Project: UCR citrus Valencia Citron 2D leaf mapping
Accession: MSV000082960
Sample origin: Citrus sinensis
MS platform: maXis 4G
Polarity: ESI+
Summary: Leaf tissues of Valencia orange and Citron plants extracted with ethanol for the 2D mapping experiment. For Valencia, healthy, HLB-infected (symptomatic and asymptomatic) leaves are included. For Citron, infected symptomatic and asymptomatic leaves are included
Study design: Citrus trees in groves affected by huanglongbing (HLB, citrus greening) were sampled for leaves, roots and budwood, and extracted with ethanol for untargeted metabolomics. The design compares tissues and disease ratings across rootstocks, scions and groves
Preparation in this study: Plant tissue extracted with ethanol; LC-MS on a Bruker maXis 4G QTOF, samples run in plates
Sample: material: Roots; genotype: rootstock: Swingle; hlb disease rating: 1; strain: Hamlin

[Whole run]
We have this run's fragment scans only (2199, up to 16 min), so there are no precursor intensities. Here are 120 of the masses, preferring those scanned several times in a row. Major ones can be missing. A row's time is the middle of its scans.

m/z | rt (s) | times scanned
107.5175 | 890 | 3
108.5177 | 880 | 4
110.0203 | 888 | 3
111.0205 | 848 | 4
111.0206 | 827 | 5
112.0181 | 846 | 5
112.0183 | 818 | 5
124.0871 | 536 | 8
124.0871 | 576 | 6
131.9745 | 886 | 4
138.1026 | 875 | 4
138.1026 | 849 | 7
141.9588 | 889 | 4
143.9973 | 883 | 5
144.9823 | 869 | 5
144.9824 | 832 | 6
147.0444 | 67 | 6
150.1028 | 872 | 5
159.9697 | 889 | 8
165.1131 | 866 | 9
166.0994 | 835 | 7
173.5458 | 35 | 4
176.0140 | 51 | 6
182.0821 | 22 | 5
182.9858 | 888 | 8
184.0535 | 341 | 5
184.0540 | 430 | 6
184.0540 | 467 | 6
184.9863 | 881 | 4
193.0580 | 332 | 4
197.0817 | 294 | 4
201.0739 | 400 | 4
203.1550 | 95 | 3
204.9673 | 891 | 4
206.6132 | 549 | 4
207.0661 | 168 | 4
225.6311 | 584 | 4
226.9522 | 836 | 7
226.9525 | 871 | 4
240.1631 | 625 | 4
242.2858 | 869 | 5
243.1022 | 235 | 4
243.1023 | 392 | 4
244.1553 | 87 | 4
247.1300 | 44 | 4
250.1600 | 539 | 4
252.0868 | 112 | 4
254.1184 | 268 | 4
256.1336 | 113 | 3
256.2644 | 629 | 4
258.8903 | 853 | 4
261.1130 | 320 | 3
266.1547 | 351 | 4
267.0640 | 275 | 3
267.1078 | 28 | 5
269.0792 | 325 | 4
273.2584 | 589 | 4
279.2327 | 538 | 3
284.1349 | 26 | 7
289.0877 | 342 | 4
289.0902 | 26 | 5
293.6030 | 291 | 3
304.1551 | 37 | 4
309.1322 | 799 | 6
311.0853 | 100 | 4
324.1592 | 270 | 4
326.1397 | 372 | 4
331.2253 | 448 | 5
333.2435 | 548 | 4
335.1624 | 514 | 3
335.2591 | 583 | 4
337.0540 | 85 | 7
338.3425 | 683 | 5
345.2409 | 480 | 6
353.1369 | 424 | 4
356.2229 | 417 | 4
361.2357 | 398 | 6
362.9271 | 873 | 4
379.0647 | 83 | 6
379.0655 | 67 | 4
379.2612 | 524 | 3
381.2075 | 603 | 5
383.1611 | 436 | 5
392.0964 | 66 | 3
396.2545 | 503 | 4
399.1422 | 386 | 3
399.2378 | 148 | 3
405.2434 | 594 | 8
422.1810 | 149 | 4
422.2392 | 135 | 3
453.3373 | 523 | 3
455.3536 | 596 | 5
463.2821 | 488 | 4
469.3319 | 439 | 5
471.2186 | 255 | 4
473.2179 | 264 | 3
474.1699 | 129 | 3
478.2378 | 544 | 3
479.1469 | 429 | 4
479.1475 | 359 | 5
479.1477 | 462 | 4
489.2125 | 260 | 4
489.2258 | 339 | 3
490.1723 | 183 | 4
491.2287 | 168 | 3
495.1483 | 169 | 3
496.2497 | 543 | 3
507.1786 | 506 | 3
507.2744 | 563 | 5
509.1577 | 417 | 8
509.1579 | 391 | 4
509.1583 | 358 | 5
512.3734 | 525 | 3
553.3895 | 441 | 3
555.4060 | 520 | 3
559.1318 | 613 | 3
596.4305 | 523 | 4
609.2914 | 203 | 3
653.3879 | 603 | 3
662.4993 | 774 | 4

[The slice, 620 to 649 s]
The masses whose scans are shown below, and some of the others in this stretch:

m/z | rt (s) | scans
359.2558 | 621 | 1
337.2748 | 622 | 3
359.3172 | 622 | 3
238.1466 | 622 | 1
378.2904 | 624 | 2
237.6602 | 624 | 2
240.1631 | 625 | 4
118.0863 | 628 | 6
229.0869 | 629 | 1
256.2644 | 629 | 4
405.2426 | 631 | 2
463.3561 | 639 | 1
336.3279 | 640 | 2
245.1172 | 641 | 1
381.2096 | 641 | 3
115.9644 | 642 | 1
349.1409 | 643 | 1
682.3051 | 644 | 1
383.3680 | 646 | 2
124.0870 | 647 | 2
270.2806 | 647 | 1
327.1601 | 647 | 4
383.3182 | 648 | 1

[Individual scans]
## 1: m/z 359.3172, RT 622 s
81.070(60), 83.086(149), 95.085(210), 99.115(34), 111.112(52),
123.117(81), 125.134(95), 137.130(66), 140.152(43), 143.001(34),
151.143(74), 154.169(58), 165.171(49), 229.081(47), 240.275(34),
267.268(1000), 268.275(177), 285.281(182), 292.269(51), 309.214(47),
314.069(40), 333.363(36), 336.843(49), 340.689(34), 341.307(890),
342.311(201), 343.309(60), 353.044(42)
Fragments: 341.307 C21H41O3+, 285.281 C18H37O2+, 267.268 C18H35O+, 125.134 C9H17+, 95.085 C7H11+, 83.086 C6H11+. The ion is C21H43O4+.

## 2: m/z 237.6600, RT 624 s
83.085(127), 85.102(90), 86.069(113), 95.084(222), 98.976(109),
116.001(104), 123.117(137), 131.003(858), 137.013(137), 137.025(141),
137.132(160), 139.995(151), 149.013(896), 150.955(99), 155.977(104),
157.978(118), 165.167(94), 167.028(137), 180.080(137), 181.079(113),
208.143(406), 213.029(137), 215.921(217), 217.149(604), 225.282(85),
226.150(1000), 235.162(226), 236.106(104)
No confident match or formula.

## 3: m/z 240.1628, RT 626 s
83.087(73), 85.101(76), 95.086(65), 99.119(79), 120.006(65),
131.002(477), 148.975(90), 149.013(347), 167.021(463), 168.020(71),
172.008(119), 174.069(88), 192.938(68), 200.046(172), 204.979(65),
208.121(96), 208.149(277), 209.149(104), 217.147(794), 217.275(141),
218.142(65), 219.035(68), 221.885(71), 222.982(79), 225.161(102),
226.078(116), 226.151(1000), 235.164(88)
By mass alone: 83.087 C6H11+.

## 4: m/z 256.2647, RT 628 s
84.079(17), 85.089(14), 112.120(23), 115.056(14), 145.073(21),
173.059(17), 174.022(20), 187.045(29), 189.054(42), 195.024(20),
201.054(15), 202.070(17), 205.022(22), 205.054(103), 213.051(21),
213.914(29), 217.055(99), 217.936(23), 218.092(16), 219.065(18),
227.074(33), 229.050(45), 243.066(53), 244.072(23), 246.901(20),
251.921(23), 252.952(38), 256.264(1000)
Tentative composition C16H34NO+. This scan alone may not settle the call.

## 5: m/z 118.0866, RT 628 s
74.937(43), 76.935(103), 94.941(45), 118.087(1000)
Tentative composition C5H12NO2+.

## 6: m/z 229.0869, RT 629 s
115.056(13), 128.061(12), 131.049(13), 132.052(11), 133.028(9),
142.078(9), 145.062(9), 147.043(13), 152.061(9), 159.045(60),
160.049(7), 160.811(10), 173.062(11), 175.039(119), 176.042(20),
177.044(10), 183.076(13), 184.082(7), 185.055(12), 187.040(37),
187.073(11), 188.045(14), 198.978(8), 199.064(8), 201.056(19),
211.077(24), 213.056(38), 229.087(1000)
Peaks explained: 213.056 C13H9O3+, 175.039 C10H7O3+, 159.045 C10H7O2+. The ion is C14H13O3+.

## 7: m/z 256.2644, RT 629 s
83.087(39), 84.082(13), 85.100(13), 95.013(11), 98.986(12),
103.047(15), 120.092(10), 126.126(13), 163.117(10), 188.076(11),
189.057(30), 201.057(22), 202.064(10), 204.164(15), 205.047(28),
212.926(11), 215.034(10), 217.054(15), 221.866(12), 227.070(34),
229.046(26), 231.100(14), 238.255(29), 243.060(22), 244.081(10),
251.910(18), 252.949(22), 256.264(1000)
Fragment formulas: 85.100 C6H13+, 84.082 C5H10N+, 83.087 C6H11+. Tentative composition C16H34NO+.

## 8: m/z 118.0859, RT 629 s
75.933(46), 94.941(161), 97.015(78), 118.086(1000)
Tentative composition C5H12NO2+.

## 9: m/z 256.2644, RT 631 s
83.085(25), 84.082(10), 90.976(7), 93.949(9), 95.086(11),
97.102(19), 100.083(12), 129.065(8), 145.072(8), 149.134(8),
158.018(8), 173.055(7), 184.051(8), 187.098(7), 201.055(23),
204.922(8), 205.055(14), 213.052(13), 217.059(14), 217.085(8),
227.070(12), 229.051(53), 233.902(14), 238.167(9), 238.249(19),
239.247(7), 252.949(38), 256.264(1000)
Tentative composition C16H34NO+. This scan alone may not settle the call.

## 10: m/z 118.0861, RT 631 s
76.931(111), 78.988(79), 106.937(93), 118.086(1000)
Tentative composition C5H12NO2+.

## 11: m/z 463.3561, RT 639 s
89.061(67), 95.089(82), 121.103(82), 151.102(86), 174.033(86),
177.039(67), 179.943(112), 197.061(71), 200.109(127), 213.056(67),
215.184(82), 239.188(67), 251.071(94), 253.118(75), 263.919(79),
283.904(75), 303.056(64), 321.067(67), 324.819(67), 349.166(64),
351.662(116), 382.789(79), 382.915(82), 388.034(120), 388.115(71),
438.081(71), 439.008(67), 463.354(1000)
Tentative composition C30H48NaO2+. This ion alone may not settle the call.

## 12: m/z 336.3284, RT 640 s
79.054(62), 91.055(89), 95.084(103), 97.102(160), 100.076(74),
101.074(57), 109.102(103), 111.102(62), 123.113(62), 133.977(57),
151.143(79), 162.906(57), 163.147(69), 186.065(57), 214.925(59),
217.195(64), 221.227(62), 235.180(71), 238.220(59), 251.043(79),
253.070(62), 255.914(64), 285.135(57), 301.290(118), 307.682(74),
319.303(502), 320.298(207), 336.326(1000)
Tentative composition C22H42NO+. This scan alone may not settle the call.

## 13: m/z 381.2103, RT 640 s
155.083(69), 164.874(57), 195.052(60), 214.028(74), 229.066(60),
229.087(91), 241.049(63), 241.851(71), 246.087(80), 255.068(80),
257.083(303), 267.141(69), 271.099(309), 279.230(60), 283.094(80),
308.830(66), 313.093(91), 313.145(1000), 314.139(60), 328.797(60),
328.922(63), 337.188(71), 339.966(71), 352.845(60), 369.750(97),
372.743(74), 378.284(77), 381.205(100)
Ranked ion formulas (unconfirmed): C21H33O4S+ 0.11.

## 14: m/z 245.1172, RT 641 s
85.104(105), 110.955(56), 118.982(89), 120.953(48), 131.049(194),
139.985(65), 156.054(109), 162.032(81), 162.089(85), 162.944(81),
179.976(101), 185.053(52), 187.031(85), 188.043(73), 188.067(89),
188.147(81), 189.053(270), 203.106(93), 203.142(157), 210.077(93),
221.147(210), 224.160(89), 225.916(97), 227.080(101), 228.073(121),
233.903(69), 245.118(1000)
Tentative composition C15H17O3+.

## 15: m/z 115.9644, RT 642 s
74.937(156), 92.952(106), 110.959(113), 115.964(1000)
Probably not a sample metabolite as such: nickel adduct ion, NiC2H4NO+.

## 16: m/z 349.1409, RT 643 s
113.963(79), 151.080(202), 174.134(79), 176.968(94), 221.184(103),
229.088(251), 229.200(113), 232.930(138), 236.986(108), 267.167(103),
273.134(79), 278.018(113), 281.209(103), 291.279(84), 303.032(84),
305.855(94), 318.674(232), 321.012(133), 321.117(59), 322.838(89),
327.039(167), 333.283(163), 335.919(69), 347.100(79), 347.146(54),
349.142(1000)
The ion is C20H22NaO4+. This ion alone may not settle the call. Much of the strong signal is not assigned to this ion.

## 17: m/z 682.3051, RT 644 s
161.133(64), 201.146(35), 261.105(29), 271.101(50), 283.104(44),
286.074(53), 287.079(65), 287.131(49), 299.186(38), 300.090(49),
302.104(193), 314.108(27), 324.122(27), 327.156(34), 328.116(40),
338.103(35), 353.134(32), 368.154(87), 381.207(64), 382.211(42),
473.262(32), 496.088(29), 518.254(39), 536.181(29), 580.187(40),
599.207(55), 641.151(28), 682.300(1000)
By mass alone: 161.133 C12H17+.

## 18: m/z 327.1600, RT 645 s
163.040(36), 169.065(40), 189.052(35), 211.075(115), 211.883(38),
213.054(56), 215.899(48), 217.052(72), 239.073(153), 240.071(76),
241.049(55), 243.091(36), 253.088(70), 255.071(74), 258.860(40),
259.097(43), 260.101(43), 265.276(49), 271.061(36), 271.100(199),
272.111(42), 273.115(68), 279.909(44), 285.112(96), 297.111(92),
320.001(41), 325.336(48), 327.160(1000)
Tentative composition C20H23O4+. This scan alone may not settle the call.

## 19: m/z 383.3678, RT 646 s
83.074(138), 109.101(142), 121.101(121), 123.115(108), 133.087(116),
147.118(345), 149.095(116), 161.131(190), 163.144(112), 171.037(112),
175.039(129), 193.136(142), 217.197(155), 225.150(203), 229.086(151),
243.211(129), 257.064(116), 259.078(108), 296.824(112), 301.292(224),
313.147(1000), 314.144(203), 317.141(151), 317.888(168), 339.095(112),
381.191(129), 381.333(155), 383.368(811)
Tentative composition C28H47+. This scan alone may not settle the call. Much of the strong signal is not assigned to this ion.

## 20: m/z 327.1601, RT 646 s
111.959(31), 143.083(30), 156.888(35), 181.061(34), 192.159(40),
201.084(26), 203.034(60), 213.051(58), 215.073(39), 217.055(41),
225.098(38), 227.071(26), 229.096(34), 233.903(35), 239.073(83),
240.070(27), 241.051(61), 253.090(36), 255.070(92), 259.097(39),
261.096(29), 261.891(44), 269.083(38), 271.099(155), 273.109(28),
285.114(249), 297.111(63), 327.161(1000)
Fragment formulas: 297.111 C18H17O4+, 285.114 C17H17O4+, 271.099 C16H15O4+, 241.051 C14H9O4+. Tentative composition C20H23O4+.

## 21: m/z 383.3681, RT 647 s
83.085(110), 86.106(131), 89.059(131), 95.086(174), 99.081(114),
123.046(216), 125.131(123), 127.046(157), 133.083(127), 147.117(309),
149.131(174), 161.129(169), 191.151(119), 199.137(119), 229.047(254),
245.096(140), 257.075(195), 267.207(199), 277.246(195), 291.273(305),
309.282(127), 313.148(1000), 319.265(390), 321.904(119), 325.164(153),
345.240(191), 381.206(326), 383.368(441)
Tentative composition C28H47+. This scan alone may not settle the call. Much of the strong signal is not assigned to this ion.

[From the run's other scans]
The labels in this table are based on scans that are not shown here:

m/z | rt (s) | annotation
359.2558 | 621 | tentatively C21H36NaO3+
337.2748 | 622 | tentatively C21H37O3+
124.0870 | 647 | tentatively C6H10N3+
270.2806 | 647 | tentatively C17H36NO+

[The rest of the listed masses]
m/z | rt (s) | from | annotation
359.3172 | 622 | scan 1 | C21H43O4+
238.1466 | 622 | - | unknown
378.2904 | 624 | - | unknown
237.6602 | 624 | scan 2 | unknown
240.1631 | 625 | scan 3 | unknown
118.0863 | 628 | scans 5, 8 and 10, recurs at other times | tentatively C5H12NO2+ (perhaps background, or a peak's tail)
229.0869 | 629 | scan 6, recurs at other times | C14H13O3+ (perhaps background, or a peak's tail)
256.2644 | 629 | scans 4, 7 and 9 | tentatively C16H34NO+
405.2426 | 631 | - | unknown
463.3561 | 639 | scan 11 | tentatively C30H48NaO2+
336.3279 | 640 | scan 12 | tentatively C22H42NO+
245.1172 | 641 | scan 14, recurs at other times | tentatively C15H17O3+ (perhaps background, or a peak's tail)
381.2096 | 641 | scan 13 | unknown
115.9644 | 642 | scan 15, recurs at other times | probably a nickel adduct ion (perhaps background, or a peak's tail)
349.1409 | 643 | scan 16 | probably C20H22NaO4+ (the spectrum may be mixed)
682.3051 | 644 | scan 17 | unknown
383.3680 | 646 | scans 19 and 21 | tentatively C28H47+ (the spectrum may be mixed)
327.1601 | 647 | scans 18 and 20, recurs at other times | tentatively C20H23O4+ (perhaps background, or a peak's tail)
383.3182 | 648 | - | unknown